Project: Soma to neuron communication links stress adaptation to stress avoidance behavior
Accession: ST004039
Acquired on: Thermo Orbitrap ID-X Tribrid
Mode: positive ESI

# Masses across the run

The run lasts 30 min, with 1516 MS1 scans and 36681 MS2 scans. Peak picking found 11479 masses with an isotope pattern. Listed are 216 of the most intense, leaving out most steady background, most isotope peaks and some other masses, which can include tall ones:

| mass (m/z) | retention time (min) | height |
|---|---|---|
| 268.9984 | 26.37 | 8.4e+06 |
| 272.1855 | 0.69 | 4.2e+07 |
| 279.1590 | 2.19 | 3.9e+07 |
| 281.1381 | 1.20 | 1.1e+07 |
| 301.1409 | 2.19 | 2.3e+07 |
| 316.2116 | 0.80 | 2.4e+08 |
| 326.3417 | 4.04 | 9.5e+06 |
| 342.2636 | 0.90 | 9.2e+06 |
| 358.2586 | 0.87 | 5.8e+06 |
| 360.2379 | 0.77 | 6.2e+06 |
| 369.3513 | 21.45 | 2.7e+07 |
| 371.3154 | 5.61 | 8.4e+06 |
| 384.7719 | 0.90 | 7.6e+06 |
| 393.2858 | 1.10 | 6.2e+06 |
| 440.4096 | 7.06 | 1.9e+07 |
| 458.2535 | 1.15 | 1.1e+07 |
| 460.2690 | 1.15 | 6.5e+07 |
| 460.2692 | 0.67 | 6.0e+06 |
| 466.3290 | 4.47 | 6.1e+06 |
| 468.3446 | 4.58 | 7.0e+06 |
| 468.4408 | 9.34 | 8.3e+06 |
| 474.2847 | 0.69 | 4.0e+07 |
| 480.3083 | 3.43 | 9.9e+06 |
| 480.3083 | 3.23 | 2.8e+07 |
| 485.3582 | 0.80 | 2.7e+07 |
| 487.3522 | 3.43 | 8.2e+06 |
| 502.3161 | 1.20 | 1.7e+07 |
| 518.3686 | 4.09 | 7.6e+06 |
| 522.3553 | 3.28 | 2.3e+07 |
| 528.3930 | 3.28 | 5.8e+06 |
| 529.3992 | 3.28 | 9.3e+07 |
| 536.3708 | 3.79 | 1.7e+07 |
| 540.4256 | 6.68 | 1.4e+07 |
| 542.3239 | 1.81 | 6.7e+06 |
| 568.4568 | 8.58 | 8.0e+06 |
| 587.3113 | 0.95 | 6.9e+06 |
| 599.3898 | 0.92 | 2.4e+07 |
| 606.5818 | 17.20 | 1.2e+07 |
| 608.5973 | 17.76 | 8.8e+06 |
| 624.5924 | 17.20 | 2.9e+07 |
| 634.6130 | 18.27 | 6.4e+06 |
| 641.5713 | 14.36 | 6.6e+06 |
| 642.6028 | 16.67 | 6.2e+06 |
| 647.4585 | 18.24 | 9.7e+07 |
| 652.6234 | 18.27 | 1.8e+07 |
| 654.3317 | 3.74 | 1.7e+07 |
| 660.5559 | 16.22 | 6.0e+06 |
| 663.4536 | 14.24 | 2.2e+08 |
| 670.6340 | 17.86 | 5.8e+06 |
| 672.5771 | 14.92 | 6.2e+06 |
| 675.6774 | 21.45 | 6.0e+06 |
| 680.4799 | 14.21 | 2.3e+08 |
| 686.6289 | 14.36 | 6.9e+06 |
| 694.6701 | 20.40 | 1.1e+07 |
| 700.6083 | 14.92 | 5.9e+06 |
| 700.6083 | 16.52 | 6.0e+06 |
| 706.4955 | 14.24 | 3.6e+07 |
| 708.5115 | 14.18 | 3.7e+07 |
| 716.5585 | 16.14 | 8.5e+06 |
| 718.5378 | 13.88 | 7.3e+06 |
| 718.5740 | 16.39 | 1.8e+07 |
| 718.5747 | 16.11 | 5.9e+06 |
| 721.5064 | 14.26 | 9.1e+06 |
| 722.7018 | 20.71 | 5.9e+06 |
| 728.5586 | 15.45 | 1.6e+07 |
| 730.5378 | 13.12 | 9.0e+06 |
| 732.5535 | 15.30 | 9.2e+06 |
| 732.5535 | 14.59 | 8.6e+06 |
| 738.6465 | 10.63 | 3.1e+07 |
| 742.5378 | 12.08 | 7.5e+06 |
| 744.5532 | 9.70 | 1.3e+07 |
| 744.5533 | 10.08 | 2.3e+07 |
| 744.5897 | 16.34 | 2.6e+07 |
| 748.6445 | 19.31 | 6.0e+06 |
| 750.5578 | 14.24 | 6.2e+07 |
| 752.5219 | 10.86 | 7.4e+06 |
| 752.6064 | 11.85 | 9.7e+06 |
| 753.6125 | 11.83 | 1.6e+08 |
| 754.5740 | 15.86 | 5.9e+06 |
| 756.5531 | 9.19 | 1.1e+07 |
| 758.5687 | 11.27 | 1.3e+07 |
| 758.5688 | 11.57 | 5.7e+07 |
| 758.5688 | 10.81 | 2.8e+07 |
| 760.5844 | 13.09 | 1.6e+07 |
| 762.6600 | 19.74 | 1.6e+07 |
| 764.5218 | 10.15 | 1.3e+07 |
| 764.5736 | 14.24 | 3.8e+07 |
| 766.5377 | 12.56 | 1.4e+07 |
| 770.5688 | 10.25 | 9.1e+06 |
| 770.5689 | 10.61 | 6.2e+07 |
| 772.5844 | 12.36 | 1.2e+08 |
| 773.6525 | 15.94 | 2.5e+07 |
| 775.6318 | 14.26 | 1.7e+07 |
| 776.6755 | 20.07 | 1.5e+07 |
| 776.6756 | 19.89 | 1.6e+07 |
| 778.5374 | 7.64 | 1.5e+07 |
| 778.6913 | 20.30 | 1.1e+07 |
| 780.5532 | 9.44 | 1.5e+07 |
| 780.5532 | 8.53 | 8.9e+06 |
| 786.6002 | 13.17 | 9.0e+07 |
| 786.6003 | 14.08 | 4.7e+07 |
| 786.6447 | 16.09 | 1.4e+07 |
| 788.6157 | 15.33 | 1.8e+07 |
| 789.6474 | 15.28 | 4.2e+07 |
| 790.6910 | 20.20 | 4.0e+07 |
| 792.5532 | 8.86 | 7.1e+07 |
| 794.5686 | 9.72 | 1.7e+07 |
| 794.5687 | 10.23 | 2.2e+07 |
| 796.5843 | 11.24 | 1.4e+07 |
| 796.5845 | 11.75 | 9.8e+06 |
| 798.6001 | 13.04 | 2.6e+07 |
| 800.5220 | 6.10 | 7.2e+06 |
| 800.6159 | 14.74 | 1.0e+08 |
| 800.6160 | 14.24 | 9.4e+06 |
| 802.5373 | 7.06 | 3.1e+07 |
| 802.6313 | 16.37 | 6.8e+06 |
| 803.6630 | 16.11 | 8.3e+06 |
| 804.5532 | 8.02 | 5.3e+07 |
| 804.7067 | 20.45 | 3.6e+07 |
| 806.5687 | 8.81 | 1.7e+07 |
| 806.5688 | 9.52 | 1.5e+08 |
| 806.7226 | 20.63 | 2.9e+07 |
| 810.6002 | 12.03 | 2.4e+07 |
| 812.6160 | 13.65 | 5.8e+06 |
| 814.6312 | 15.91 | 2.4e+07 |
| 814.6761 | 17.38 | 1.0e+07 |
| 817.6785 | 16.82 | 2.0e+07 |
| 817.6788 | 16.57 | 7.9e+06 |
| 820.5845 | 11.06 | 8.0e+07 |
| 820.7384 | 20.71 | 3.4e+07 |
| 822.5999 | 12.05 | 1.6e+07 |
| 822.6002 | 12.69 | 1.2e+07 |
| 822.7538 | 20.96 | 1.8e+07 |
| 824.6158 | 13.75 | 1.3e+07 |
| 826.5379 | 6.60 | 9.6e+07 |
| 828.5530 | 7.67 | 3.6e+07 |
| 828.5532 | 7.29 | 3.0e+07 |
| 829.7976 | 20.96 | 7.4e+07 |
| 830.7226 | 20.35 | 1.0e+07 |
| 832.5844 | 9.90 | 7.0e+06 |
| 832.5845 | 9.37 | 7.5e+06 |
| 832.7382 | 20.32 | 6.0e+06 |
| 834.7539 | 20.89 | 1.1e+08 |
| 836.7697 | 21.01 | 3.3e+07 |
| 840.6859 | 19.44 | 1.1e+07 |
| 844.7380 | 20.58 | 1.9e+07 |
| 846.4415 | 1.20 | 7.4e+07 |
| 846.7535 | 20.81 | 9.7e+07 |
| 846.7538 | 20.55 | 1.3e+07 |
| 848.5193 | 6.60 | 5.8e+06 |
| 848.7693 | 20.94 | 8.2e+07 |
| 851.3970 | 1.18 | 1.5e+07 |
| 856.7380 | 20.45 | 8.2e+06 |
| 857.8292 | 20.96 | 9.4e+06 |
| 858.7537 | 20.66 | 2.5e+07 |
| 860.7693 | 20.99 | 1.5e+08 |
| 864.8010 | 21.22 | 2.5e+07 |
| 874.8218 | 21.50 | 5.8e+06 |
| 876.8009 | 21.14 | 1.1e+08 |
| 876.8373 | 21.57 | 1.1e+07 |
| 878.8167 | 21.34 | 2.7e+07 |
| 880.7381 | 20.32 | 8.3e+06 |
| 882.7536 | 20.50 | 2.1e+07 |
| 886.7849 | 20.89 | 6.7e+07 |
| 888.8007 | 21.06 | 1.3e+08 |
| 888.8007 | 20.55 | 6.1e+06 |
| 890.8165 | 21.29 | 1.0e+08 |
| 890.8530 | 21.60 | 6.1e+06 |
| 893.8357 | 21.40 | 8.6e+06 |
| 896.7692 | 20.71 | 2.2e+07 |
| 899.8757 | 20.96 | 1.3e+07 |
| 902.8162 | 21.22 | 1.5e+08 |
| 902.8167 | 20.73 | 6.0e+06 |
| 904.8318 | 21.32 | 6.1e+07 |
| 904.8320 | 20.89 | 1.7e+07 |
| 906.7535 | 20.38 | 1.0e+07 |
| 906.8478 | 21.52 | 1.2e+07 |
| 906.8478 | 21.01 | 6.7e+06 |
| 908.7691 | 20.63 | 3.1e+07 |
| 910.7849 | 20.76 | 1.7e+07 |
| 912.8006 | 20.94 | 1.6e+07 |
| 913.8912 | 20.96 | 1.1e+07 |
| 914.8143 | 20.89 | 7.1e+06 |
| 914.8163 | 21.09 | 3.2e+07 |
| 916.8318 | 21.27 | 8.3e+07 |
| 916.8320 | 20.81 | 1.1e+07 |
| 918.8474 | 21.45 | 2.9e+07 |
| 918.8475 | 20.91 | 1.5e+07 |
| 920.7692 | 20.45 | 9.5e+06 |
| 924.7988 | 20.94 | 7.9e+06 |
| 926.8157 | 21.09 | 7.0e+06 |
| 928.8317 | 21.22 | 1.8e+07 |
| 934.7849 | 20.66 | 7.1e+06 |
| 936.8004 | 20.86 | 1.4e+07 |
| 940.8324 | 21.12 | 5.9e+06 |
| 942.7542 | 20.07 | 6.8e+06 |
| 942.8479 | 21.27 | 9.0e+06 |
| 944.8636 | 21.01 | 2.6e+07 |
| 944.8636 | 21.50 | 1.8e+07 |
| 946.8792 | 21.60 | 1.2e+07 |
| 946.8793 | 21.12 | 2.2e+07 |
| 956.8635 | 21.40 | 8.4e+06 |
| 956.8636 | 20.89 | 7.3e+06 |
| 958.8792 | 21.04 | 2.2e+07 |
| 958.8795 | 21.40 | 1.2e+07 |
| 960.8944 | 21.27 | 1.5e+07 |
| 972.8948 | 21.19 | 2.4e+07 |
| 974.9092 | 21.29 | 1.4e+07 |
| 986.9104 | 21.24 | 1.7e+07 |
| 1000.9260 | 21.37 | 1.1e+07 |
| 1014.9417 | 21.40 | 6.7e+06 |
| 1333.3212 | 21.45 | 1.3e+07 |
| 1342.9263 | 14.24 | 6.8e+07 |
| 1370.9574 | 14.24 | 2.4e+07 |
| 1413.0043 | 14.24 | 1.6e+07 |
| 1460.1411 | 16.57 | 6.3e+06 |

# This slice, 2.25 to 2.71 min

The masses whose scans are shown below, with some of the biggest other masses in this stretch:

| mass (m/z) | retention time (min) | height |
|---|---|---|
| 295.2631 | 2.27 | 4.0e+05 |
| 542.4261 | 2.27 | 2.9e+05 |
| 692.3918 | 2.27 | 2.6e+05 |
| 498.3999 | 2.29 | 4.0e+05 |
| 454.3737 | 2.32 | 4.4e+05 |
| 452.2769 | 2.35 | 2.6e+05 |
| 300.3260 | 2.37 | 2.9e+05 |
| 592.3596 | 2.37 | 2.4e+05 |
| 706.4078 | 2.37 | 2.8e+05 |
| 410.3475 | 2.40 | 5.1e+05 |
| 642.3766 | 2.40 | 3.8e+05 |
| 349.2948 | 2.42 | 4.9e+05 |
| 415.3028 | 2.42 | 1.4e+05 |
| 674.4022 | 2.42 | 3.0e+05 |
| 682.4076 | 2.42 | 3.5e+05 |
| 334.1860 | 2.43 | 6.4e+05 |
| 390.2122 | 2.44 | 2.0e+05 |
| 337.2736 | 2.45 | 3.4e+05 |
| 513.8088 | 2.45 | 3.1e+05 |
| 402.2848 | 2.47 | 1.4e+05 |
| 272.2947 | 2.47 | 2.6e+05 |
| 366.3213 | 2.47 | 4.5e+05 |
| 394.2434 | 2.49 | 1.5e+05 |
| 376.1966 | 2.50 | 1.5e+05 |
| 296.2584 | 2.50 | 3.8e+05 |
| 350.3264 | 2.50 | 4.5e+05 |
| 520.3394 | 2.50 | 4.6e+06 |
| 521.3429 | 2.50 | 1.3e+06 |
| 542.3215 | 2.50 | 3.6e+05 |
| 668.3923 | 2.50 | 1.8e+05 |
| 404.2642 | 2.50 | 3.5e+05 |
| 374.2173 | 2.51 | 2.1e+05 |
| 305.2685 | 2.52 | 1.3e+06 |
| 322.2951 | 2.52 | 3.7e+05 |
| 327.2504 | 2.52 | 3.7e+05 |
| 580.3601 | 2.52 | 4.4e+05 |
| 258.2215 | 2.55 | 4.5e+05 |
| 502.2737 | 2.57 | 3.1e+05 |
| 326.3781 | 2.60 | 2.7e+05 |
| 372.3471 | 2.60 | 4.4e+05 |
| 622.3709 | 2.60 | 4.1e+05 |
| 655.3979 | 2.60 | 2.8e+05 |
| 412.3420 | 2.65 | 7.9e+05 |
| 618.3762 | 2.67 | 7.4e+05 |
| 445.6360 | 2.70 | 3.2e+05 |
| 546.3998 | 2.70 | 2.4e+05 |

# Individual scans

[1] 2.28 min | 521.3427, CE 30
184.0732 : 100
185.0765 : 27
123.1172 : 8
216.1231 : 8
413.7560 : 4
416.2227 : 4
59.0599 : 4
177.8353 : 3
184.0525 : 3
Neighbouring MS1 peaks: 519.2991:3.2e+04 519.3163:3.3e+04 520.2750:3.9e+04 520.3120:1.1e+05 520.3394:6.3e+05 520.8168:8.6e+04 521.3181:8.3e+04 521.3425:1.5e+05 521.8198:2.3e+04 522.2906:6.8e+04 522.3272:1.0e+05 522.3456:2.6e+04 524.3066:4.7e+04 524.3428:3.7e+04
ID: A weak lead: LPC 18:2, C26H50NO7P, [M+H]+. The selected precursor is its M+1 isotope peak. (p = 0.53) The spectrum may be mixed.

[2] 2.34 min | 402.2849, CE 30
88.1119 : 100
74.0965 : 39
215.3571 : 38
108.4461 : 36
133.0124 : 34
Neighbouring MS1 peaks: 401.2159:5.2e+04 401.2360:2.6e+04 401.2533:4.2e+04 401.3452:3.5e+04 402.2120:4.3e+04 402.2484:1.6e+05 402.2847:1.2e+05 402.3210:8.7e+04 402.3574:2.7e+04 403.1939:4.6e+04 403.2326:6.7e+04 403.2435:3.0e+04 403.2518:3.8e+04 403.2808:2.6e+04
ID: Ion formula probably C21H40NO6+. (p = 0.68) The spectrum may be mixed.
Peaks:
- m/z 74.0965 C4H12N+
- m/z 88.1119 C5H14N+
- m/z 133.0124 C4H5O5+

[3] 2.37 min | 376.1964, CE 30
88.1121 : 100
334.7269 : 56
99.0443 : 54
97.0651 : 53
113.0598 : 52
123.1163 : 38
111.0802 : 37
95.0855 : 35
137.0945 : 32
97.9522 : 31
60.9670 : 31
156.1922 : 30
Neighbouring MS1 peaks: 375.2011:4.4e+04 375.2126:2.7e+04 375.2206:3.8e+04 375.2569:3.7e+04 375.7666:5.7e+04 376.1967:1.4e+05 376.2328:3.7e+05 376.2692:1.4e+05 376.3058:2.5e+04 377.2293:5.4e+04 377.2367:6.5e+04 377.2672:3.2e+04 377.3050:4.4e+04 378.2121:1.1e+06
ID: Ion formula probably C17H30NO8+. This scan alone may not settle the call. (p = 0.84) The spectrum may be mixed.
Peaks:
- m/z 95.0855 C7H11+
- m/z 97.0651 C6H9O+
- m/z 99.0443 C5H7O2+
- m/z 111.0802 C7H11O+
- m/z 113.0598 C6H9O2+
- m/z 123.1163 C9H15+

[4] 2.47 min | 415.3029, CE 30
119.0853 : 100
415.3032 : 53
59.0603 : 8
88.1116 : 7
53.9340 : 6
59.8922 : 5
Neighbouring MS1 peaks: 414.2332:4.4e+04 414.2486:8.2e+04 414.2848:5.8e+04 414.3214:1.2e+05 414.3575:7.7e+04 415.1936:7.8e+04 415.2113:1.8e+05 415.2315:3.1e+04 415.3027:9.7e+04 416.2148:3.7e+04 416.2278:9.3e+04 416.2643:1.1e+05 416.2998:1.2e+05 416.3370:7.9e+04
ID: Ion C21H44NaO6+, likely [M+Na]+ of C21H44O6; structure open. (p = 0.70) Class: Organooxygen compounds. This ion alone may not settle the call. The spectrum may be mixed.
Peaks:
- m/z 119.0853 C9H11+
- m/z 415.3032 precursor

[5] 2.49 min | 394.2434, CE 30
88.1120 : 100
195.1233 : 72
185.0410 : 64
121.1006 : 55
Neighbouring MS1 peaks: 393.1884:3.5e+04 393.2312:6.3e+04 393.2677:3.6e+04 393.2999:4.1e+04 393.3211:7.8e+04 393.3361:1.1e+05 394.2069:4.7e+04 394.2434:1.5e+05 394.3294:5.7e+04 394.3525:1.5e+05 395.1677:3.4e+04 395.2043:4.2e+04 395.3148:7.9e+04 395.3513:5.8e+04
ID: Ion formula probably C18H36NO8+. This ion alone may not settle the call. (p = 0.65) The spectrum may be mixed.
Peaks:
- m/z 88.1120 C5H14N+
- m/z 121.1006 C9H13+
- m/z 195.1233 C8H19O5+ loss of C10H17NO3

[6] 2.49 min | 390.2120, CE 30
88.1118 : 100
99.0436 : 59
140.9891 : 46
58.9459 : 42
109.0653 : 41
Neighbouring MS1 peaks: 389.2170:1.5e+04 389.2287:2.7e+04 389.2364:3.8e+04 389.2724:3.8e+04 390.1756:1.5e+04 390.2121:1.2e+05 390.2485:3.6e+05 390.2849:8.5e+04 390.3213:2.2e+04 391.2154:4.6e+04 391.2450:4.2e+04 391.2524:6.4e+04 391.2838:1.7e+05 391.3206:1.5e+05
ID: Ion formula probably C18H32NO8+. This scan alone may not settle the call. (p = 0.79) The spectrum may be mixed.
Peaks:
- m/z 88.1118 C5H14N+
- m/z 99.0436 C5H7O2+
- m/z 109.0653 C7H9O+

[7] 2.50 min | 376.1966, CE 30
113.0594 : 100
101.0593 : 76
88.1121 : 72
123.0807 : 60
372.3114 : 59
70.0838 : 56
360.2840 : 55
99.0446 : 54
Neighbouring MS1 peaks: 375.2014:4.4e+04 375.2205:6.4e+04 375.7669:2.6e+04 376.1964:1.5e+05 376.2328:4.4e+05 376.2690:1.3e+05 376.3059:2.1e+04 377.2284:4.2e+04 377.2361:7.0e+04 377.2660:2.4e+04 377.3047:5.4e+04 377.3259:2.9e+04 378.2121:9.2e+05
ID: Ion formula probably C17H30NO8+. This scan alone may not settle the call. (p = 0.84) The spectrum may be mixed.
Peaks:
- m/z 99.0446 C5H7O2+
- m/z 101.0593 C5H9O2+
- m/z 113.0594 C6H9O2+
- m/z 123.0807 C8H11O+

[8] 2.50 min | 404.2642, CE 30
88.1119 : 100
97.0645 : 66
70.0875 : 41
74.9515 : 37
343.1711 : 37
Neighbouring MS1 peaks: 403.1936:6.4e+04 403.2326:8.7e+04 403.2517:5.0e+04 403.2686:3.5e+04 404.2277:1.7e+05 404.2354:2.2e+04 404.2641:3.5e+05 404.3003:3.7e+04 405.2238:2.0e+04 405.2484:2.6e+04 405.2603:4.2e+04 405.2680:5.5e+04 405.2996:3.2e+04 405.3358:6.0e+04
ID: Ion formula probably C20H38NO7+. This scan alone may not settle the call. (p = 0.88).
Peaks:
- m/z 88.1119 C5H14N+
- m/z 97.0645 C6H9O+

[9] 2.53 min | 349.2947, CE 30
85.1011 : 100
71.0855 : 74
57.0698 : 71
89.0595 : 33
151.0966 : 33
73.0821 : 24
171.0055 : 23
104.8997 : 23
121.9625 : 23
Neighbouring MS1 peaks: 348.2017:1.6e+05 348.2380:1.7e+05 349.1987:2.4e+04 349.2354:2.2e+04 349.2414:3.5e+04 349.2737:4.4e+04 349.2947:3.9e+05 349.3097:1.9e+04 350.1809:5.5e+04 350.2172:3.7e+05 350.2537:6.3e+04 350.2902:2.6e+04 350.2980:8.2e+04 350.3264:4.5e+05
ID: Ion C19H41O5+, likely [M+H]+ of C19H40O5; structure open. (p = 0.90).
Peaks:
- m/z 57.0698 C4H9+
- m/z 71.0855 C5H11+
- m/z 85.1011 C6H13+
- m/z 151.0966 C6H15O4+ loss of C13H26O

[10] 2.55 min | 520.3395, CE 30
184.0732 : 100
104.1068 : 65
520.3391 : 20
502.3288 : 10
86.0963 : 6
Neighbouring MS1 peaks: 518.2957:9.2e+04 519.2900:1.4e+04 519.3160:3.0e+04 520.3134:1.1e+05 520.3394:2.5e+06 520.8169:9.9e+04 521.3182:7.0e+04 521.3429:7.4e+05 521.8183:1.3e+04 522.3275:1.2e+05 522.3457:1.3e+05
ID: lysophosphatidylcholine; LPC 18:2; C26H50NO7P; [M+H]+.
Peaks:
- m/z 86.0963 C5H12N+
- m/z 104.1068 C5H14NO+
- m/z 184.0732 C5H15NO4P+
- m/z 502.3288 C26H49NO6P+ loss of H2O
- m/z 520.3391 precursor

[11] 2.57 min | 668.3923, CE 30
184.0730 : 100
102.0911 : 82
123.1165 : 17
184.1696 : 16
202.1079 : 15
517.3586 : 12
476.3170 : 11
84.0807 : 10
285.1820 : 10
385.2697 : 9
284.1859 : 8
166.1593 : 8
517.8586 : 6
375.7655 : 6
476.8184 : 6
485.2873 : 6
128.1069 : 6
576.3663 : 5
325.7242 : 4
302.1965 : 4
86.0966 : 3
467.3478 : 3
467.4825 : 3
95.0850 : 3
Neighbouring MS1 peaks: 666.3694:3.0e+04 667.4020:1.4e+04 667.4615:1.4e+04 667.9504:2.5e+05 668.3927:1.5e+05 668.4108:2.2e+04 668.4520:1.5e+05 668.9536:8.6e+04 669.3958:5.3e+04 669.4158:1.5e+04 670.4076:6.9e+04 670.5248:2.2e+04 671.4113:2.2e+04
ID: Small ions: 128.1069 C7H14NO+, 123.1165 C9H15+, 102.0911 C5H12NO+, 84.0807 C5H10N+. The spectrum may be mixed.

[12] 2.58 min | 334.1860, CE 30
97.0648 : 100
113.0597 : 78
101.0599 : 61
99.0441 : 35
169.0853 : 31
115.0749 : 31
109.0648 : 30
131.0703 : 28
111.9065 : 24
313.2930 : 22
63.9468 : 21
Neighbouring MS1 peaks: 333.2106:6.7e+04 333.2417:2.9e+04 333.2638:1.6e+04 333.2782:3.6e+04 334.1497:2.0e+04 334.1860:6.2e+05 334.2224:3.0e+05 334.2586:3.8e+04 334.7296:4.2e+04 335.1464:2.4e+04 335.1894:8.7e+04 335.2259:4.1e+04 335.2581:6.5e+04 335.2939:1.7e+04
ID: The ion is C15H28NO7+. This scan alone may not settle the call. (p = 0.92).
Peaks:
- m/z 97.0648 C6H9O+
- m/z 99.0441 C5H7O2+
- m/z 101.0599 C5H9O2+
- m/z 109.0648 C7H9O+
- m/z 113.0597 C6H9O2+
- m/z 115.0749 C6H11O2+
- m/z 131.0703 C6H11O3+
- m/z 169.0853 C9H13O3+ loss of C6H15NO4

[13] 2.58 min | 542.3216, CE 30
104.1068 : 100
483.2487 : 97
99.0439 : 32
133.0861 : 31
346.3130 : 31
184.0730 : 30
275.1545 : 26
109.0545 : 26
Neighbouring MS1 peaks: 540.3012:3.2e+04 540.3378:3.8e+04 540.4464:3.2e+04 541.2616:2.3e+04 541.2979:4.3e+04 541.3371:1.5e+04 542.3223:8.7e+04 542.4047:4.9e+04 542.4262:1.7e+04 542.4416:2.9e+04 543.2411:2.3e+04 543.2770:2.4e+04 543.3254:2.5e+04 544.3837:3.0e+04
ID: Elutes with scan 10, and the two masses fit one molecule, C26H50NO7P, as [M+H]+ there and [M+Na]+ here. A weak lead: LPC 18:2, C26H50NO7P, [M+Na]+. This scan alone may not settle the call. (p = 0.65) The spectrum may be mixed.
Peaks:
- m/z 99.0439 C5H7O2+
- m/z 104.1068 C5H14NO+
- m/z 483.2487 C23H41NaO7P+ loss of C3H9N

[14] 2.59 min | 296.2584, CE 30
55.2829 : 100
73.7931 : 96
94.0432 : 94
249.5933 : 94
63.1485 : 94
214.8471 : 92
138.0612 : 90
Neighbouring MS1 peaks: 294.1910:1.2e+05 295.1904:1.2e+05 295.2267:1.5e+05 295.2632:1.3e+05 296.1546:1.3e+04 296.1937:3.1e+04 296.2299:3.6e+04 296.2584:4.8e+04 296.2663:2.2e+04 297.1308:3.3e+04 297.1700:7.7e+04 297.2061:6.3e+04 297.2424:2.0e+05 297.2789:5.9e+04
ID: The ion is C18H34NO2+. This scan alone may not settle the call. Much of the strong signal is not assigned to this ion. The spectrum may be mixed.

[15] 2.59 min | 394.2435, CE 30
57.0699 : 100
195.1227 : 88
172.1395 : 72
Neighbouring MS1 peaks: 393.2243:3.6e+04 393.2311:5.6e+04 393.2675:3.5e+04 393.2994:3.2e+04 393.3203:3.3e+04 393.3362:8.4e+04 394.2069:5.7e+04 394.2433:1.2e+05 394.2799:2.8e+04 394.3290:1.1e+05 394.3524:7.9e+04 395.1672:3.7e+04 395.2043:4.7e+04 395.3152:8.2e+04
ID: Ion formula probably C18H36NO8+. This ion alone may not settle the call. (p = 0.65) The spectrum may be mixed.
Peaks:
- m/z 57.0699 C4H9+
- m/z 195.1227 C8H19O5+ loss of C10H17NO3

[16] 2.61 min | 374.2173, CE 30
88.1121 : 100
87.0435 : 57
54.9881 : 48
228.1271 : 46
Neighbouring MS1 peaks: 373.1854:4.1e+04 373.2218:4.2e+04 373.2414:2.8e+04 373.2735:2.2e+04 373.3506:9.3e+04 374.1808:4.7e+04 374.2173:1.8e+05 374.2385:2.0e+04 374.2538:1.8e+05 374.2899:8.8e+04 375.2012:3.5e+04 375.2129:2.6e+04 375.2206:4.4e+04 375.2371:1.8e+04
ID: Ion formula probably C18H32NO7+. This scan alone may not settle the call. (p = 0.74) The spectrum may be mixed.
Peaks:
- m/z 87.0435 C4H7O2+
- m/z 88.1121 C5H14N+

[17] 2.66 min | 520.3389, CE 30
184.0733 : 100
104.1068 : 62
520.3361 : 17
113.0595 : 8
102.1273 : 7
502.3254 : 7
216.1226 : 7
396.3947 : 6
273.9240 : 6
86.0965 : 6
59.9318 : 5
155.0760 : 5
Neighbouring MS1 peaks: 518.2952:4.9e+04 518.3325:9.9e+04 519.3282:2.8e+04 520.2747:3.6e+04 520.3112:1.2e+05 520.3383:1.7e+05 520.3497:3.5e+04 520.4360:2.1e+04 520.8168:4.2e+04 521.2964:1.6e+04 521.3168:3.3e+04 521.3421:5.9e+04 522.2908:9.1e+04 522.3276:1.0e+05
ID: Ion C26H51NO7P+, likely [M+H]+ of C26H50NO7P; structure open. (p = 0.84) Class: Glycerophospholipids. The spectrum may be mixed.
Peaks:
- m/z 86.0965 C5H12N+
- m/z 102.1273 C6H16N+
- m/z 104.1068 C5H14NO+
- m/z 113.0595 C6H9O2+
- m/z 184.0733 C5H15NO4P+
- m/z 216.1226 C10H18NO4+
- m/z 520.3361 precursor

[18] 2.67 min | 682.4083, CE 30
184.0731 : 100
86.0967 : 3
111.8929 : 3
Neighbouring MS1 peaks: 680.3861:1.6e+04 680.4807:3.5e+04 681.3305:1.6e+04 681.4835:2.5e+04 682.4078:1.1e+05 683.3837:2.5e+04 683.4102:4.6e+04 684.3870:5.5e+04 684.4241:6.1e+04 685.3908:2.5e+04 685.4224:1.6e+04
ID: Probably PS 30:4, C36H62NO10P, as [M+H-H2O]+. This scan alone may not settle the call. (p = 0.70).
Peaks:
- m/z 184.0731 C5H15NO4P+

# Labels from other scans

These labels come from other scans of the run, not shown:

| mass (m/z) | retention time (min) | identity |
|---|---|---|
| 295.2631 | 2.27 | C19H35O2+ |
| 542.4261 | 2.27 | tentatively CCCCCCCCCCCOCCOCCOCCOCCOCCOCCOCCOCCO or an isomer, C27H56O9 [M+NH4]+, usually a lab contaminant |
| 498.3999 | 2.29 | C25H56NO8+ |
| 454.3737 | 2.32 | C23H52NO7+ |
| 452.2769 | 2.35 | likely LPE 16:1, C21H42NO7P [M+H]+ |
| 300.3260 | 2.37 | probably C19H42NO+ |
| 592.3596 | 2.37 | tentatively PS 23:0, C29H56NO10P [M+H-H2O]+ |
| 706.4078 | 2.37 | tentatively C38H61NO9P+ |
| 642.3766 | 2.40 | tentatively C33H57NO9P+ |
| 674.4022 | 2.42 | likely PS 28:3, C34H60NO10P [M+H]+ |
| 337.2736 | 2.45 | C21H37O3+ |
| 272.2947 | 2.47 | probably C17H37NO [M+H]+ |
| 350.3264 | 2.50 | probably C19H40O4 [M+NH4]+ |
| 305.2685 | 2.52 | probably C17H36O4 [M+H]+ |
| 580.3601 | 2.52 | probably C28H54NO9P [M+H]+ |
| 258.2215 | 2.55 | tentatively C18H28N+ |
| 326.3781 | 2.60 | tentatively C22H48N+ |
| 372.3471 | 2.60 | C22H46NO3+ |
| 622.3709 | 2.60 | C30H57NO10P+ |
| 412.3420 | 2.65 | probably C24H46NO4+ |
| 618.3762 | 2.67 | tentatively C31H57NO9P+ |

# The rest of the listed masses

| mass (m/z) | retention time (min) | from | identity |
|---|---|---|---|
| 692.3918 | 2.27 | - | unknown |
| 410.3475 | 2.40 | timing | probably [M+NH4]+ of the molecule that gives 415.3028 (C21H44O6) |
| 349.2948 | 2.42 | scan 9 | probably C19H40O5 [M+H]+ |
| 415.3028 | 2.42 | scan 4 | probably C21H44O6 [M+Na]+ (the spectrum may be mixed) |
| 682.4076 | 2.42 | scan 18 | likely PS 30:4, C36H62NO10P [M+H-H2O]+ |
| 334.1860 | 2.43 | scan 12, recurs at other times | probably C15H28NO7+ (perhaps background, or a peak's tail) |
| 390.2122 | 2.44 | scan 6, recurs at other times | tentatively C18H32NO8+ (the spectrum may be mixed) (perhaps background, or a peak's tail) |
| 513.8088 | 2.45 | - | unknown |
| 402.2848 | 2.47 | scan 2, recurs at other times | tentatively C21H40NO6+ (the spectrum may be mixed) (perhaps background, or a peak's tail) |
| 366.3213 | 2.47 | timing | probably [M+NH4]+ of the molecule that gives 349.2948 (C19H40O5) |
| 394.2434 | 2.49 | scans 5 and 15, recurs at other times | tentatively C18H36NO8+ (the spectrum may be mixed) (perhaps background, or a peak's tail) |
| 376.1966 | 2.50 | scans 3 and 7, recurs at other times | tentatively C17H30NO8+ (the spectrum may be mixed) (perhaps background, or a peak's tail) |
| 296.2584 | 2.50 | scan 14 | probably C18H34NO2+ (the spectrum may be mixed) |
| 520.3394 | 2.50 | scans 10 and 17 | LPC 18:2, C26H50NO7P [M+H]+ |
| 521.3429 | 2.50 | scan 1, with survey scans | probably an isotope peak of 520.3394 |
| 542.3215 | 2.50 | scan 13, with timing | probably [M+Na]+ of the molecule that gives 520.3394 (LPC 18:2) |
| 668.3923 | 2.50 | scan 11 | unknown |
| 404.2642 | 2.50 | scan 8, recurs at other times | tentatively C20H38NO7+ (perhaps background, or a peak's tail) |
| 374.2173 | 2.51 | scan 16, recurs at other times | tentatively C18H32NO7+ (the spectrum may be mixed) (perhaps background, or a peak's tail) |
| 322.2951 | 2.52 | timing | probably [M+NH4]+ of the molecule that gives 305.2685 (C17H36O4) |
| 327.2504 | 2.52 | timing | probably [M+Na]+ of the molecule that gives 305.2685 (C17H36O4) |
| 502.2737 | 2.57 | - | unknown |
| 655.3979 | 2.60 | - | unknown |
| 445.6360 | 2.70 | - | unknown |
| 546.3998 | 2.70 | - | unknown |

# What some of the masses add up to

- At 2.42 min, 2 masses probably come from one molecule, C19H40O5: 349.2948 [M+H]+ and 366.3213 [M+NH4]+.
- At 2.42 min, 2 masses probably come from one molecule, C21H44O6: 415.3028 [M+Na]+ and 410.3475 [M+NH4]+.
- At 2.50 min, 2 masses probably come from one molecule, LPC 18:2 (C26H50NO7P): 520.3394 [M+H]+ and 542.3215 [M+Na]+.
- At 2.52 min, 3 masses probably come from one molecule, C17H36O4: 305.2685 [M+H]+, 327.2504 [M+Na]+ and 322.2951 [M+NH4]+.